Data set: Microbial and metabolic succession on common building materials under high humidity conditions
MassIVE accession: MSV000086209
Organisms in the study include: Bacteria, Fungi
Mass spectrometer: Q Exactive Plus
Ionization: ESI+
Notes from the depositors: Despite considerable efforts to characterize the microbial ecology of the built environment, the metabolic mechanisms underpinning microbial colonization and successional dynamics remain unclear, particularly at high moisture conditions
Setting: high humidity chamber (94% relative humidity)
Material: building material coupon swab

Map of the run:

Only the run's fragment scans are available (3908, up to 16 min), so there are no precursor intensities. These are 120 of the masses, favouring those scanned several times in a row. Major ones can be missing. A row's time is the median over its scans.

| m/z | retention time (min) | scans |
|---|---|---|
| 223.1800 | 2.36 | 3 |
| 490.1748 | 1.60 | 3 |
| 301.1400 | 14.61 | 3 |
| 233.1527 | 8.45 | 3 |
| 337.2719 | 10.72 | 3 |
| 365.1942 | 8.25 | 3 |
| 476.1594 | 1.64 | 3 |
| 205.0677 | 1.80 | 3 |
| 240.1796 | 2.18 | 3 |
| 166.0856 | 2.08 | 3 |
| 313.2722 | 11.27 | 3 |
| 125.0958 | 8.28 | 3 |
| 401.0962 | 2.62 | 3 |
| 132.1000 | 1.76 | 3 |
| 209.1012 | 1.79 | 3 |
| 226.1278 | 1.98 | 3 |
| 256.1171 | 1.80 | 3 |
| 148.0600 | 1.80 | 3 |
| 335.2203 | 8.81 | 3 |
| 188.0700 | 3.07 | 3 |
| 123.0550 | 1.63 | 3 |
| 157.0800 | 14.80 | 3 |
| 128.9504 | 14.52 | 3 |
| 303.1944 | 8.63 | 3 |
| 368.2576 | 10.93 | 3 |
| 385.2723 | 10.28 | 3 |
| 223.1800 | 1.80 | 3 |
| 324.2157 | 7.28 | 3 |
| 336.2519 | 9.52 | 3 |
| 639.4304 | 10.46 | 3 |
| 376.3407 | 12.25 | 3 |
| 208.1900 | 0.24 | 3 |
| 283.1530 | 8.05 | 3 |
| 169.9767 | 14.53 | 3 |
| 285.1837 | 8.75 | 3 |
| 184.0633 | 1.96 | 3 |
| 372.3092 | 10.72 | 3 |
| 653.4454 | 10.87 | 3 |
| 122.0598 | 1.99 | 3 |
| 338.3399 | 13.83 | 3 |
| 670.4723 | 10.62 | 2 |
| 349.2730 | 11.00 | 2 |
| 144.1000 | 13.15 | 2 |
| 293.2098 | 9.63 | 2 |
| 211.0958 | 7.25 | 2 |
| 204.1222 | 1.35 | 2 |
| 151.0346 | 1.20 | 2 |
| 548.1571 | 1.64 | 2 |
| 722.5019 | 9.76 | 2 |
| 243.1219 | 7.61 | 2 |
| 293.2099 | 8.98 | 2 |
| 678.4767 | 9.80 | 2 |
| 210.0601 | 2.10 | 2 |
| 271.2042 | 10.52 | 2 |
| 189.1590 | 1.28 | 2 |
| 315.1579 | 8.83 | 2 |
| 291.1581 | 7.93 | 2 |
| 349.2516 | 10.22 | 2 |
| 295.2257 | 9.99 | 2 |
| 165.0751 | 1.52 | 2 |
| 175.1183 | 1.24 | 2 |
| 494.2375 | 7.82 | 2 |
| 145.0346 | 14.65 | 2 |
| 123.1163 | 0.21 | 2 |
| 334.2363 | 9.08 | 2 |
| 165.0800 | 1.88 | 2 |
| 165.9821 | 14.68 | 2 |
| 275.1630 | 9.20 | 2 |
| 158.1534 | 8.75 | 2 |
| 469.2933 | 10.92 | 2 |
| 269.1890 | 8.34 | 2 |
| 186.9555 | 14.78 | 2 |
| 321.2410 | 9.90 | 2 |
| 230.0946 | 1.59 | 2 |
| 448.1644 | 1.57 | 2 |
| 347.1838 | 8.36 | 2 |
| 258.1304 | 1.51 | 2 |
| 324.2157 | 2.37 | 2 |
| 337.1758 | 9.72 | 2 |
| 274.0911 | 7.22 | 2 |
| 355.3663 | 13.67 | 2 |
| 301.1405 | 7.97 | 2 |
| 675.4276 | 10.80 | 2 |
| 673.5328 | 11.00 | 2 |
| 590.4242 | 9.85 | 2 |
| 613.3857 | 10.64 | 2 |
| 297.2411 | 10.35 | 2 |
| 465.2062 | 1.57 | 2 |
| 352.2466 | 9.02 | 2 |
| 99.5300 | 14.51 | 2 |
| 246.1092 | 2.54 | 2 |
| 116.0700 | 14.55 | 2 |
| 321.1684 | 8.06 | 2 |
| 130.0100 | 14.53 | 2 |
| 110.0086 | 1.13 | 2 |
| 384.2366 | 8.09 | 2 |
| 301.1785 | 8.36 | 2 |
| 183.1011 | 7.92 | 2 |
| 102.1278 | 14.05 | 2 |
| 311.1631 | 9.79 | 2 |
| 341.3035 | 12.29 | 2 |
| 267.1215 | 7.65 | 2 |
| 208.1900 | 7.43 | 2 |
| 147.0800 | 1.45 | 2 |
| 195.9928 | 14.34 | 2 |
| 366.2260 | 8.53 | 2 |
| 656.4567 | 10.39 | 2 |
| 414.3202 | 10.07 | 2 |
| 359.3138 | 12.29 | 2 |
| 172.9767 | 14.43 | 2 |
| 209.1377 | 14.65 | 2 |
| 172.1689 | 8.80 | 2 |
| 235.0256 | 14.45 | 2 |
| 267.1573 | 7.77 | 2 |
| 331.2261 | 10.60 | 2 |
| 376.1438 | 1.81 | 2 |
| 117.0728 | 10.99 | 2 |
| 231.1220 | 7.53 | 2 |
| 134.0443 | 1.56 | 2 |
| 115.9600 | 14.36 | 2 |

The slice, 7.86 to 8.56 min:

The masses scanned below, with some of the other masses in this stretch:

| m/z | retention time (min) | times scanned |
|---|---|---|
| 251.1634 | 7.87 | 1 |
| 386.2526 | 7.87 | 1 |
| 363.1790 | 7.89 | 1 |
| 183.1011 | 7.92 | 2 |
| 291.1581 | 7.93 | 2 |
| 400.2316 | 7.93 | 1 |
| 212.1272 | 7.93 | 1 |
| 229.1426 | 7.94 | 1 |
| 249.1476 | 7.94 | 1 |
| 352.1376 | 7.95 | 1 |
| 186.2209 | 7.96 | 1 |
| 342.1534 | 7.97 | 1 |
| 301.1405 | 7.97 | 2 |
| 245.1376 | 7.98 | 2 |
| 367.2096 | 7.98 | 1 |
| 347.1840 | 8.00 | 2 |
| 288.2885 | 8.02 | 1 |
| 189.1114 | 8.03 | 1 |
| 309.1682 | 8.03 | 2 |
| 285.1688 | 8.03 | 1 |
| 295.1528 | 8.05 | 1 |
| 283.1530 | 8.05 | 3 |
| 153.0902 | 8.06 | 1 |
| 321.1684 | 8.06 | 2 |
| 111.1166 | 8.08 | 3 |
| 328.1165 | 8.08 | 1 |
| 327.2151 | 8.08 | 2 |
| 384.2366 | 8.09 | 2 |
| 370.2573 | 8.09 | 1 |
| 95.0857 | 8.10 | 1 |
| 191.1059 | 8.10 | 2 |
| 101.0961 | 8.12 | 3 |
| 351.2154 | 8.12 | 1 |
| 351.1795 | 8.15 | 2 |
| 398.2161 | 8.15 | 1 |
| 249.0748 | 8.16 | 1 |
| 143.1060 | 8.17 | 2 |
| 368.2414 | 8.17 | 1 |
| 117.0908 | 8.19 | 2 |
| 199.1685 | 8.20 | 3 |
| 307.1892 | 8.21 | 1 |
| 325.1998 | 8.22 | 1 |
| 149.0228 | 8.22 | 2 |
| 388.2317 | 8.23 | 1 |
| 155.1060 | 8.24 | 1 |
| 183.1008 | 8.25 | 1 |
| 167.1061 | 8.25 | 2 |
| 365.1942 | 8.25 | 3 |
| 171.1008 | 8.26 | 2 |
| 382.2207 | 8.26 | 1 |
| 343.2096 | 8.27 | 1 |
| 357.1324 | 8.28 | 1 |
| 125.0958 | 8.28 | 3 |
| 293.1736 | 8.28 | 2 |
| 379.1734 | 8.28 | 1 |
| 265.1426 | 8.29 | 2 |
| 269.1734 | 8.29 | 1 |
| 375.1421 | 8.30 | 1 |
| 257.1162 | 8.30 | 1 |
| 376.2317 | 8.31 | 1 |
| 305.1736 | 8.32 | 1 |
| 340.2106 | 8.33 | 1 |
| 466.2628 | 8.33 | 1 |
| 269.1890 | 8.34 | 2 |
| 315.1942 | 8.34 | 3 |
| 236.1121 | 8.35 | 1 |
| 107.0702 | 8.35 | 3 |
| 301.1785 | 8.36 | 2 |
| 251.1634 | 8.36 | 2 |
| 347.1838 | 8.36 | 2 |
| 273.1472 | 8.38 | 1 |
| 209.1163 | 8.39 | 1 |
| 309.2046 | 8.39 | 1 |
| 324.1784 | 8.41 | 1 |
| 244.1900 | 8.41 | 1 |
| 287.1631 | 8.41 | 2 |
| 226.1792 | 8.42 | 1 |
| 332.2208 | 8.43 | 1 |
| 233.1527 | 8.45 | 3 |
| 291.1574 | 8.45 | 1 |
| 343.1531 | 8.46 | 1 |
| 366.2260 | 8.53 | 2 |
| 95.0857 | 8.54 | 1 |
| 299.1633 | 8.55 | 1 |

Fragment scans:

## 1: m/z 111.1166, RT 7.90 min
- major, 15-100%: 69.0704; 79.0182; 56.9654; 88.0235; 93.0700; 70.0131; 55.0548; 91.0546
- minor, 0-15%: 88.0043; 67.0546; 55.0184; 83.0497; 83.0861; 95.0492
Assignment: Ion formula C8H15+; adduct and structure open. A better scan would help confirm this. Much of the strong signal is not assigned to this ion.

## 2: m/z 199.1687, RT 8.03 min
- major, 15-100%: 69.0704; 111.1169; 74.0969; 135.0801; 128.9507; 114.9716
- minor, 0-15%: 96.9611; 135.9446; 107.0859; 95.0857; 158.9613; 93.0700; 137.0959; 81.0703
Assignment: Likely formula C12H22O2 ([M+H]+, ion C12H23O2+).
Assigned peaks:
69.0704: C5H9+
81.0703: C6H9+
93.0700: C7H9+
95.0857: C7H11+
107.0859: C8H11+
111.1169: C8H15+
137.0959: C9H13O+

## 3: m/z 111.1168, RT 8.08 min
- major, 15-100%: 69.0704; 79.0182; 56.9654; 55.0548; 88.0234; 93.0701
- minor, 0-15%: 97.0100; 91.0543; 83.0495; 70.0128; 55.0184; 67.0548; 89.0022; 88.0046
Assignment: Ion formula C8H15+; adduct and structure open. A better scan would help confirm this.

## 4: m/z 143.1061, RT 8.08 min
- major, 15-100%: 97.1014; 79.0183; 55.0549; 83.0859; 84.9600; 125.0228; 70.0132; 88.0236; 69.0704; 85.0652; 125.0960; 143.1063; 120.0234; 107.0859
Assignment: Likely formula C8H14O2 ([M+H]+, ion C8H15O2+).
Assigned peaks:
55.0549: C4H7+
69.0704: C5H9+
83.0859: C6H11+
85.0652: C5H9O+
97.1014: C7H13+
107.0859: C8H11+
125.0960: C8H13O+
143.1063: C8H15O2+ (precursor)

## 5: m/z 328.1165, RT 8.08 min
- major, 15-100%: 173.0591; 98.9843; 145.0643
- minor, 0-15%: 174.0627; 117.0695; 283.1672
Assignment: Ion formula C18H18NO5+; adduct and structure open.
Assigned peaks:
145.0643: C10H9O+
173.0591: C11H9O2+

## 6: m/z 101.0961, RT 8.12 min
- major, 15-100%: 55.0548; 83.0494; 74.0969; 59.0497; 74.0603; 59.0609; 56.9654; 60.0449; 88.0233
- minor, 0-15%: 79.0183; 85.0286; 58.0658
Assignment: Tentative composition C6H13O+. A better scan would help confirm this.

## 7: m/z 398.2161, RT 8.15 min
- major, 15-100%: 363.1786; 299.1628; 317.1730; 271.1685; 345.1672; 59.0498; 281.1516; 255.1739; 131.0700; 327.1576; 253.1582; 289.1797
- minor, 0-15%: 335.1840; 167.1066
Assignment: Likely formula C20H28O7 ([M+NH4]+, ion C20H32NO7+).
Assigned peaks:
59.0498: C3H7O+
131.0700: C6H11O3+
167.1066: C10H15O2+
253.1582: C18H21O+
255.1739: C18H23O+
271.1685: C18H23O2+
289.1797: C18H25O3+
299.1628: C19H23O3+
317.1730: C19H25O4+
327.1576: C20H23O4+
335.1840: C19H27O5+
363.1786: C20H27O6+

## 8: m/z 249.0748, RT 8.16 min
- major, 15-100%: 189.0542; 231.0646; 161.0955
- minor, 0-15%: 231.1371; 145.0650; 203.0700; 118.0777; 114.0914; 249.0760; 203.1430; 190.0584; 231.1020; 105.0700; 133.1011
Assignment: Ion formula C13H13O5+; adduct and structure open.
Assigned peaks:
105.0700: C8H9+
118.0777: C9H10+•
133.1011: C10H13+
145.0650: C10H9O+
161.0955: C11H13O+
189.0542: C11H9O3+
203.0700: C12H11O3+
231.0646: C13H11O4+
249.0760: C13H13O5+ (precursor)

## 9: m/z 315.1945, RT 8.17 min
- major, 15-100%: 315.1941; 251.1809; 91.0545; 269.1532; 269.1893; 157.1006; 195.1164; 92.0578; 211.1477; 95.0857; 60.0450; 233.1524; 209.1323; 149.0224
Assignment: Ion formula C20H27O3+; adduct and structure open.
Assigned peaks:
91.0545: C7H7+
95.0857: C7H11+
149.0224: C8H5O3+
157.1006: C12H13+
195.1164: C15H15+
209.1323: C16H17+
211.1477: C16H19+
233.1524: C15H21O2+
269.1532: C18H21O2+
269.1893: C19H25O+
315.1941: C20H27O3+ (precursor)

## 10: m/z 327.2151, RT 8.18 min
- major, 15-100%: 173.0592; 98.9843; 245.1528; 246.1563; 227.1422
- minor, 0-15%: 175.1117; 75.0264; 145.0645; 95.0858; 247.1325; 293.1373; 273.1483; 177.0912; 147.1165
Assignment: Tentative composition C18H31O5+.
Candidates for C18H30O5 [M+H]+, with the chance of each:
Antibiotic A 121, C=CC(C)(C)C1(C)OC=CC1(C)CC(=O)C(O)C(OC)C(C)O: 10%
CCC=C(C)C=CCCCC1(OC)CC(C)C(CC(=O)O)OO1: 7%
O-methyldihydrobotrydial, COC1OCC2(C)CC(C)(C)C3C(OC(C)=O)CC(C)C1C32O: 3%
something else: 80%
Assigned peaks:
95.0858: C7H11+
145.0645: C10H9O+
147.1165: C11H15+
173.0592: C11H9O2+
175.1117: C12H15O+
177.0912: C11H13O2+
227.1422: C16H19O+
245.1528: C16H21O2+
247.1325: C15H19O3+

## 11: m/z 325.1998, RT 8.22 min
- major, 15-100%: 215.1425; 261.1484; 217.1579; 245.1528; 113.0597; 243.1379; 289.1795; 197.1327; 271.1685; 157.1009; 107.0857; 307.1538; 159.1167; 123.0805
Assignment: Ion formula C18H29O5+; adduct and structure open.
Assigned peaks:
107.0857: C8H11+
113.0597: C6H9O2+
123.0805: C8H11O+
157.1009: C12H13+
159.1167: C12H15+
197.1327: C15H17+
215.1425: C15H19O+
217.1579: C15H21O+
243.1379: C16H19O2+
245.1528: C16H21O2+
261.1484: C16H21O3+
271.1685: C18H23O2+
289.1795: C18H25O3+

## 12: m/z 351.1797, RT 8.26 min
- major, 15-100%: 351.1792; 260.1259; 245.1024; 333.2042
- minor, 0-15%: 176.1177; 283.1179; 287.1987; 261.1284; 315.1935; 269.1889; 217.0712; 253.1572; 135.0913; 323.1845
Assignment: Tentatively Phenylahistin, C=CC(C)(C)c1[nH]cnc1C=C1N=C(O)C(Cc2ccccc2)N=C1O or a related isomer (C20H22N4O2, [M+H]+).
Candidates for C20H22N4O2 [M+H]+, with the chance of each:
Phenylahistin, C=CC(C)(C)c1[nH]cnc1C=C1N=C(O)C(Cc2ccccc2)N=C1O: 34%
C=CC(C)(C)c1ncc(C=C2NC(=O)C(Cc3ccccc3)NC2=O)[nH]1: 6%
something else: 60%
Assigned peaks:
135.0913: C8H11N2+
176.1177: C10H14N3+
217.0712: C10H9N4O2+
245.1024: C12H13N4O2+
260.1259: C13H16N4O2+•
283.1179: C15H15N4O2+
323.1845: C19H23N4O+
351.1792: C20H23N4O2+ (precursor)

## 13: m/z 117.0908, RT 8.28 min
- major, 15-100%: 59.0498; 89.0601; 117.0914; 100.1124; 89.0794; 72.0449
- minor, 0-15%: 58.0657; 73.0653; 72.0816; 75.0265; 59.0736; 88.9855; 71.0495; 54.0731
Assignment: Tentative composition C6H13O2+.
Assigned peaks:
59.0498: C3H7O+
71.0495: C4H7O+
73.0653: C4H9O+
89.0601: C4H9O2+
117.0914: C6H13O2+ (precursor)

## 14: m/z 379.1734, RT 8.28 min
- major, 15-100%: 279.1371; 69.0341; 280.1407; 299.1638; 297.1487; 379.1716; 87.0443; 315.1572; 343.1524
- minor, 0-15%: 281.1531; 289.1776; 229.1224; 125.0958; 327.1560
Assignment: Likely formula C20H26O7 ([M+H]+, ion C20H27O7+).
Assigned peaks:
69.0341: C4H5O+
87.0443: C4H7O2+
125.0958: C8H13O+
229.1224: C15H17O2+
279.1371: C19H19O2+
281.1531: C19H21O2+
297.1487: C19H21O3+
299.1638: C19H23O3+
315.1572: C19H23O4+
343.1524: C20H23O5+
379.1716: C20H27O7+ (precursor)

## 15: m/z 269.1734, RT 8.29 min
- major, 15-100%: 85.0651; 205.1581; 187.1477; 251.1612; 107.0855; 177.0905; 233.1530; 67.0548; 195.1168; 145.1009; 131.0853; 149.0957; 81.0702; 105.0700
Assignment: Likely formula C15H24O4 ([M+H]+, ion C15H25O4+).
Assigned peaks:
67.0548: C5H7+
81.0702: C6H9+
85.0651: C5H9O+
105.0700: C8H9+
107.0855: C8H11+
131.0853: C10H11+
145.1009: C11H13+
149.0957: C10H13O+
187.1477: C14H19+
205.1581: C14H21O+
233.1530: C15H21O2+

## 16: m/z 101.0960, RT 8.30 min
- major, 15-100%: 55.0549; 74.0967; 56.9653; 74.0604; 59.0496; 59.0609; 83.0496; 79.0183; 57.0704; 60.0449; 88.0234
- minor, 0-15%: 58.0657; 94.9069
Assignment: Tentative composition C6H13O+. A better scan would help confirm this.

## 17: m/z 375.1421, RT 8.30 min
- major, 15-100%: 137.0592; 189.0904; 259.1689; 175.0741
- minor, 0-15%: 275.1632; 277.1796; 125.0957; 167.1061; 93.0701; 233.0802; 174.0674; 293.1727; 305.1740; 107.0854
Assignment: Tentatively Nortrachelogenin, COc1cc(CC2COC(=O)C2(O)Cc2ccc(O)c(OC)c2)ccc1O (C20H22O7, [M+H]+).
Candidates for C20H22O7 [M+H]+, with the chance of each:
Nortrachelogenin, COc1cc(CC2COC(=O)C2(O)Cc2ccc(O)c(OC)c2)ccc1O: 63%
Hydroxymatairesinol, COc1cc(CC2C(=O)OCC2C(O)c2ccc(O)c(OC)c2)ccc1O: 7%
something else: 30%
Assigned peaks:
93.0701: C7H9+
107.0854: C8H11+
125.0957: C8H13O+
137.0592: C8H9O2+
167.1061: C10H15O2+
189.0904: C12H13O2+
233.0802: C13H13O4+
259.1689: C17H23O2+
275.1632: C17H23O3+

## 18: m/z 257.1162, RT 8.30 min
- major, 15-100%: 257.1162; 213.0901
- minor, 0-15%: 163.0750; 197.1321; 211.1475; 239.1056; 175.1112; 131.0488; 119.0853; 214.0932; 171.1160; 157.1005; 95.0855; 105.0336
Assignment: Ion formula C16H17O3+; adduct and structure open.
Assigned peaks:
95.0855: C7H11+
105.0336: C7H5O+
119.0853: C9H11+
131.0488: C9H7O+
157.1005: C12H13+
163.0750: C10H11O2+
171.1160: C13H15+
175.1112: C12H15O+
213.0901: C14H13O2+
239.1056: C16H15O2+
257.1162: C16H17O3+ (precursor)

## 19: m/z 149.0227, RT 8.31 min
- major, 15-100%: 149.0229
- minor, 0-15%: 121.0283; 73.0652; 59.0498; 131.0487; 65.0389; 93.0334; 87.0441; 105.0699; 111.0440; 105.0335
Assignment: Ion formula C8H5O3+; adduct and structure open.

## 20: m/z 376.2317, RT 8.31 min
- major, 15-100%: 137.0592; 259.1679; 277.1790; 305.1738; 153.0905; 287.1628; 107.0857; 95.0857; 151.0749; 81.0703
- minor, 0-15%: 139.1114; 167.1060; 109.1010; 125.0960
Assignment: Tentative composition C18H34NO7+.
Assigned peaks:
81.0703: C6H9+
95.0857: C7H11+
107.0857: C8H11+
109.1010: C8H13+
125.0960: C8H13O+
137.0592: C8H9O2+
139.1114: C9H15O+
151.0749: C9H11O2+
153.0905: C9H13O2+
167.1060: C10H15O2+
259.1679: C17H23O2+
277.1790: C17H25O3+
287.1628: C18H23O3+
305.1738: C18H25O4+

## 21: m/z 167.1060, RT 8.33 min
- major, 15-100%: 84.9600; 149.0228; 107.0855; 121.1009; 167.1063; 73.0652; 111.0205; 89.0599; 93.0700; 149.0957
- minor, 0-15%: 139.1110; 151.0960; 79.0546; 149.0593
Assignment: Likely formula C10H14O2 ([M+H]+, ion C10H15O2+).
Candidates for C10H14O2 [M+H]+, with the chance of each:
C=C(C)C1CC(=O)C2(C)OC2C1: 35%
Nepetalactone, CC1=COC(=O)C2C(C)CCC12: 11%
Wine lactone, CC1=CC2OC(=O)C(C)C2CC1: 7%
something else: 47%
Assigned peaks:
73.0652: C4H9O+
79.0546: C6H7+
93.0700: C7H9+
107.0855: C8H11+
121.1009: C9H13+
139.1110: C9H15O+
149.0957: C10H13O+
167.1063: C10H15O2+ (precursor)

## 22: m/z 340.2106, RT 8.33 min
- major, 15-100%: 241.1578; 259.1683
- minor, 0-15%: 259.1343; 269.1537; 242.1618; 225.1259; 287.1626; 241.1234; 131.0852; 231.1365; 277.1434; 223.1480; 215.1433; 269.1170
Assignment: Likely formula C18H26O5 ([M+NH4]+, ion C18H30NO5+).
Assigned peaks:
131.0852: C10H11+
215.1433: C15H19O+
223.1480: C17H19+
225.1259: C16H17O+
231.1365: C15H19O2+
241.1578: C17H21O+
259.1683: C17H23O2+
269.1537: C18H21O2+
277.1434: C16H21O4+
287.1626: C18H23O3+

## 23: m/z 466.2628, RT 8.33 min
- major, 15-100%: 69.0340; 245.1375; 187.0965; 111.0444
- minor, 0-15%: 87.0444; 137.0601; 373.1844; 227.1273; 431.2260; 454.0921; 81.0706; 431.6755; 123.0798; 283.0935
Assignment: Tentative composition C21H40NO10+.
Assigned peaks:
69.0340: C4H5O+
81.0706: C6H9+
87.0444: C4H7O2+
111.0444: C6H7O2+
123.0798: C8H11O+
137.0601: C8H9O2+
187.0965: C9H15O4+
227.1273: C12H19O4+
245.1375: C12H21O5+
373.1844: C18H29O8+
431.2260: C21H35O9+

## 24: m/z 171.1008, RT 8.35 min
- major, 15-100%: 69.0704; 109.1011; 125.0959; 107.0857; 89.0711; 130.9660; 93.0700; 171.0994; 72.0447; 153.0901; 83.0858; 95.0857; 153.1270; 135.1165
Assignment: Likely formula C9H14O3 ([M+H]+, ion C9H15O3+). A better scan would help confirm this.
Candidates for C9H14O3 [M+H]+, with the chance of each:
4-hydroxybut-2-enyl 2-methylbut-2-enoate, CC=C(C)C(=O)OCC=CCO: 18%
Myrotheciumone A, CC1C2CC(=O)OC2CC1(C)O: 4%
something else: 78%
Assigned peaks:
69.0704: C5H9+
83.0858: C6H11+
93.0700: C7H9+
95.0857: C7H11+
107.0857: C8H11+
109.1011: C8H13+
125.0959: C8H13O+
153.0901: C9H13O2+
171.0994: C9H15O3+ (precursor)

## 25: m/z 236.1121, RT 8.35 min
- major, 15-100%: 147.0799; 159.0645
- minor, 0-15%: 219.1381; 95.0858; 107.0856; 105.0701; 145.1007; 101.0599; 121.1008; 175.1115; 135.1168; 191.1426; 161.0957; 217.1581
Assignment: Tentative composition C9H18NO6+. A better scan would help confirm this. Much of the strong signal is not assigned to this ion.

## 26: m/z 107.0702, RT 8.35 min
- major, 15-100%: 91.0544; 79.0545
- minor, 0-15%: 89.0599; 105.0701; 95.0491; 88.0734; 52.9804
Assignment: Ion formula C4H11O3+; adduct and structure open.

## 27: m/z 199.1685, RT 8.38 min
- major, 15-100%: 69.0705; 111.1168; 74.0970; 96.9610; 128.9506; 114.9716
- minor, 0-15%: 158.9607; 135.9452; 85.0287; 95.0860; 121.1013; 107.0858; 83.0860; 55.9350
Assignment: Likely formula C12H22O2 ([M+H]+, ion C12H23O2+).
Assigned peaks:
69.0705: C5H9+
83.0860: C6H11+
85.0287: C4H5O2+
95.0860: C7H11+
107.0858: C8H11+
111.1168: C8H15+
121.1013: C9H13+

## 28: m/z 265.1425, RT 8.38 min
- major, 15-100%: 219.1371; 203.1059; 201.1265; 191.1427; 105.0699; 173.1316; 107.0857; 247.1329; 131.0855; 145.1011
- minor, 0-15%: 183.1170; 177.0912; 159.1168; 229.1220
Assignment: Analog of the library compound (CC(C(=O)O)=C1CCC2(C)CCC(O)C(C)C2C1=O); mass difference -2.0157, -H2. So [M+H]+ of C15H20O4. The scaffold is a hypothesis.
Assigned peaks:
105.0699: C8H9+
107.0857: C8H11+
131.0855: C10H11+
145.1011: C11H13+
159.1168: C12H15+
173.1316: C13H17+
183.1170: C14H15+
191.1427: C13H19O+
201.1265: C14H17O+
219.1371: C14H19O2+
229.1220: C15H17O2+
247.1329: C15H19O3+

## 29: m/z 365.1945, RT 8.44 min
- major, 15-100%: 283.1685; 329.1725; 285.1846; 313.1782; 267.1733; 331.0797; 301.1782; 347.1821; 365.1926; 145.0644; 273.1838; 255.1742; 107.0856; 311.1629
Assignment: Likely formula C20H28O6 ([M+H]+, ion C20H29O6+).
Assigned peaks:
107.0856: C8H11+
145.0644: C10H9O+
255.1742: C18H23O+
267.1733: C19H23O+
273.1838: C18H25O2+
283.1685: C19H23O2+
285.1846: C19H25O2+
301.1782: C19H25O3+
311.1629: C20H23O3+
329.1725: C20H25O4+
365.1926: C20H29O6+ (precursor)

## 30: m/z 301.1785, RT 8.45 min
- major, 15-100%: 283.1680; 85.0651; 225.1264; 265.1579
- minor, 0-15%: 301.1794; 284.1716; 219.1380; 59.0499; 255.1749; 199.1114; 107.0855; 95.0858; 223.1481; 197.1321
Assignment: Ion formula C19H25O3+; adduct and structure open.
Assigned peaks:
59.0499: C3H7O+
85.0651: C5H9O+
95.0858: C7H11+
107.0855: C8H11+
197.1321: C15H17+
199.1114: C14H15O+
219.1380: C14H19O2+
223.1481: C17H19+
225.1264: C16H17O+
255.1749: C18H23O+
265.1579: C19H21O+
283.1680: C19H23O2+
301.1794: C19H25O3+ (precursor)

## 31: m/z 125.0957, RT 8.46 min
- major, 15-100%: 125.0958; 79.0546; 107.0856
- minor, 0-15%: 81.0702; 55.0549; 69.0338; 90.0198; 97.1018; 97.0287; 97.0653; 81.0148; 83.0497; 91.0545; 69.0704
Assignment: Ion formula C8H13O+; adduct and structure open.
Assigned peaks:
55.0549: C4H7+
69.0338: C4H5O+
69.0704: C5H9+
79.0546: C6H7+
81.0702: C6H9+
83.0497: C5H7O+
91.0545: C7H7+
97.0653: C6H9O+
97.1018: C7H13+
107.0856: C8H11+
125.0958: C8H13O+ (precursor)

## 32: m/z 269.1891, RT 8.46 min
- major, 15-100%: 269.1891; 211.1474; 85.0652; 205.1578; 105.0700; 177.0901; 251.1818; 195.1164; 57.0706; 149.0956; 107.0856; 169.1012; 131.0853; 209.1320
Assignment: Ion formula C19H25O+; adduct and structure open.
Assigned peaks:
57.0706: C4H9+
85.0652: C5H9O+
105.0700: C8H9+
107.0856: C8H11+
131.0853: C10H11+
149.0956: C10H13O+
169.1012: C13H13+
195.1164: C15H15+
205.1578: C14H21O+
209.1320: C16H17+
211.1474: C16H19+
269.1891: C19H25O+ (precursor)

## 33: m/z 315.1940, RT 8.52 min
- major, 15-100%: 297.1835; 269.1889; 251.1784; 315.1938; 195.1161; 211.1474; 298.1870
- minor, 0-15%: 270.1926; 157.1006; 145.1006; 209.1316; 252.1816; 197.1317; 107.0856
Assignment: Ion formula C20H27O3+; adduct and structure open.
Assigned peaks:
107.0856: C8H11+
145.1006: C11H13+
157.1006: C12H13+
195.1161: C15H15+
197.1317: C15H17+
209.1316: C16H17+
211.1474: C16H19+
251.1784: C19H23+
269.1889: C19H25O+
297.1835: C20H25O2+
315.1938: C20H27O3+ (precursor)

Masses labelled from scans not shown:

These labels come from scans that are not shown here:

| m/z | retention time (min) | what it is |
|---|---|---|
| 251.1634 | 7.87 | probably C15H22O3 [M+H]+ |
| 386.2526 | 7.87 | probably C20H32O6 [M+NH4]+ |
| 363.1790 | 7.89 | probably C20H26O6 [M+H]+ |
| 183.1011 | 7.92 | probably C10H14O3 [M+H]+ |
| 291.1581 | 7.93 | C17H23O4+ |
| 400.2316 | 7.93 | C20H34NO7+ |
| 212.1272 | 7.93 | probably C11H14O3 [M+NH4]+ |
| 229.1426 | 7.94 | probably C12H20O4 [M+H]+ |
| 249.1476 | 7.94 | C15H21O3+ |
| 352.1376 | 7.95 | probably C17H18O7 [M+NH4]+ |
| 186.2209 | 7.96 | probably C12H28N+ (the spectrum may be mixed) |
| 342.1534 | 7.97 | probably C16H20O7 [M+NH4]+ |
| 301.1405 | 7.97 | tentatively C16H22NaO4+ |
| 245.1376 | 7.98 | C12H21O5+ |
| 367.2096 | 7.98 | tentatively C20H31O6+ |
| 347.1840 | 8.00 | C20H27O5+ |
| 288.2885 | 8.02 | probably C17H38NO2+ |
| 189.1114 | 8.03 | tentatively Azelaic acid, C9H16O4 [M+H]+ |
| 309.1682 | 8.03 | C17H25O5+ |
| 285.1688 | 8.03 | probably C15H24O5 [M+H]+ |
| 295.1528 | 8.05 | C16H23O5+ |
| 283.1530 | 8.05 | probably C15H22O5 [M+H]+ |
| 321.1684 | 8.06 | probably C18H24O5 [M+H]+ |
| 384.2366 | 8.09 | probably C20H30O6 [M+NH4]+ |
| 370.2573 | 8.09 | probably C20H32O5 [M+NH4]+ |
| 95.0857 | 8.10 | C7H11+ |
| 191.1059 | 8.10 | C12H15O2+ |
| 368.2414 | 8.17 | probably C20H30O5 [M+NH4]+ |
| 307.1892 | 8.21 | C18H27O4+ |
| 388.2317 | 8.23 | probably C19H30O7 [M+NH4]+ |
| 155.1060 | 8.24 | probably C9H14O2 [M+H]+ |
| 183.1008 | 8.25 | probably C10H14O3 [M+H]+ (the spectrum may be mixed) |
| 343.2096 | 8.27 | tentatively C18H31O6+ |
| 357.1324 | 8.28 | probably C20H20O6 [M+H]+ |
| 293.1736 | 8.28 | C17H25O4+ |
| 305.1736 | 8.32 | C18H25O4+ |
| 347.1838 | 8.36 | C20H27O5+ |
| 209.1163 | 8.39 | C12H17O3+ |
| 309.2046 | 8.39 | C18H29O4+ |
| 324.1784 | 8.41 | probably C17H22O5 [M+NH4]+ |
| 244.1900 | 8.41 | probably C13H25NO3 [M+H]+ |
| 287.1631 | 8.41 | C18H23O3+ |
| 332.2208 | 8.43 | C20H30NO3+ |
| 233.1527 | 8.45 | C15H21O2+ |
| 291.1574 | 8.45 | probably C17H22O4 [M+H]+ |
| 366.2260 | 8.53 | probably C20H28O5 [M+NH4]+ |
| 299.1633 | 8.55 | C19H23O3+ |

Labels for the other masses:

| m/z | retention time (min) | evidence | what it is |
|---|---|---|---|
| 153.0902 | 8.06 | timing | probably [M+H-2H2O]+ of the molecule that gives 189.1114 (tentatively Azelaic acid) |
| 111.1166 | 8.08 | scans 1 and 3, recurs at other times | probably C8H15+ (the spectrum may be mixed) (perhaps background, or a peak's tail) |
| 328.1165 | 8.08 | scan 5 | C18H18NO5+ |
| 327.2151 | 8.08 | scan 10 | tentatively C18H31O5+ |
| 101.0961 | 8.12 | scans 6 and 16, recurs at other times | tentatively C6H13O+ (perhaps background, or a peak's tail) |
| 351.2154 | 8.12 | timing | probably [M+H]+ of the molecule that gives 368.2414 (C20H30O5) |
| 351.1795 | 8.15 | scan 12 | tentatively Phenylahistin or an isomer, C20H22N4O2 [M+H]+ |
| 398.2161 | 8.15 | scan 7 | probably C20H28O7 [M+NH4]+ |
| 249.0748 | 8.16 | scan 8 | C13H13O5+ |
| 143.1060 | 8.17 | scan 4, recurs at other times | probably C8H14O2 [M+H]+ (perhaps background, or a peak's tail) |
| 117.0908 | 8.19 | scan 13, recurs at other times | tentatively C6H13O2+ (perhaps background, or a peak's tail) |
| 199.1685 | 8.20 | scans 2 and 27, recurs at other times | probably C12H22O2 [M+H]+ (perhaps background, or a peak's tail) |
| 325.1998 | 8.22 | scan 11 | C18H29O5+ |
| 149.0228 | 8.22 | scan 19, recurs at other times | probably C8H5O3+ (perhaps background, or a peak's tail) |
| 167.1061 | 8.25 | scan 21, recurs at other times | probably C10H14O2 [M+H]+ (perhaps background, or a peak's tail) |
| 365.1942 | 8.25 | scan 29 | probably C20H28O6 [M+H]+ |
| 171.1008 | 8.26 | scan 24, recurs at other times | probably C9H14O3 [M+H]+ (perhaps background, or a peak's tail) |
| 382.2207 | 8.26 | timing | probably [M+NH4]+ of the molecule that gives 365.1942 (C20H28O6) |
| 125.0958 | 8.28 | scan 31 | C8H13O+ |
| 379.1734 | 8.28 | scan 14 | probably C20H26O7 [M+H]+ |
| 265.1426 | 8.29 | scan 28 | probably C15H20O4 [M+H]+ |
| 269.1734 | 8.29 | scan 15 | probably C15H24O4 [M+H]+ |
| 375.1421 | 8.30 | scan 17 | tentatively Nortrachelogenin, C20H22O7 [M+H]+ |
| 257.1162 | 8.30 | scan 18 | C16H17O3+ |
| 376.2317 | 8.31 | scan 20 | tentatively C18H34NO7+ |
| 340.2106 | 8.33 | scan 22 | probably C18H26O5 [M+NH4]+ |
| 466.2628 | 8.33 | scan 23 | tentatively C21H40NO10+ |
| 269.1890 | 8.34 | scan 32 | C19H25O+ |
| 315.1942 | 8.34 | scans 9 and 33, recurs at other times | C20H27O3+ (perhaps background, or a peak's tail) |
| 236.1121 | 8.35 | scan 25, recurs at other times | tentatively C9H18NO6+ (the spectrum may be mixed) (perhaps background, or a peak's tail) |
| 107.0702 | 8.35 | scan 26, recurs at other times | probably C4H11O3+ (perhaps background, or a peak's tail) |
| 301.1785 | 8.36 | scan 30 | C19H25O3+ |
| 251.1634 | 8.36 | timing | probably [M+H-H2O]+ of the molecule that gives 269.1734 (C15H24O4) |
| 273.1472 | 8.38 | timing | probably [M+H-H2O]+ of the molecule that gives 291.1574 (C17H22O4) |
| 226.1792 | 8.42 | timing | probably [M+H-H2O]+ of the molecule that gives 244.1900 (C13H25NO3) |
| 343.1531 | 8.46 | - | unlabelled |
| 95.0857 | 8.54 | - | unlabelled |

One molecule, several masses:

- At 8.03 min, 2 masses probably come from one molecule, tentatively Azelaic acid (C9H16O4): 189.1114 [M+H]+ and 153.0902 [M+H-2H2O]+.
- At 8.17 min, 2 masses probably come from one molecule, C20H30O5: 368.2414 [M+NH4]+ and 351.2154 [M+H]+.
- At 8.25 min, 2 masses probably come from one molecule, C20H28O6: 365.1942 [M+H]+ and 382.2207 [M+NH4]+.
- At 8.29 min, 2 masses probably come from one molecule, C15H24O4: 269.1734 [M+H]+ and 251.1634 [M+H-H2O]+.
- At 8.41 min, 2 masses probably come from one molecule, C13H25NO3: 244.1900 [M+H]+ and 226.1792 [M+H-H2O]+.
- At 8.45 min, 2 masses probably come from one molecule, C17H22O4: 291.1574 [M+H]+ and 273.1472 [M+H-H2O]+.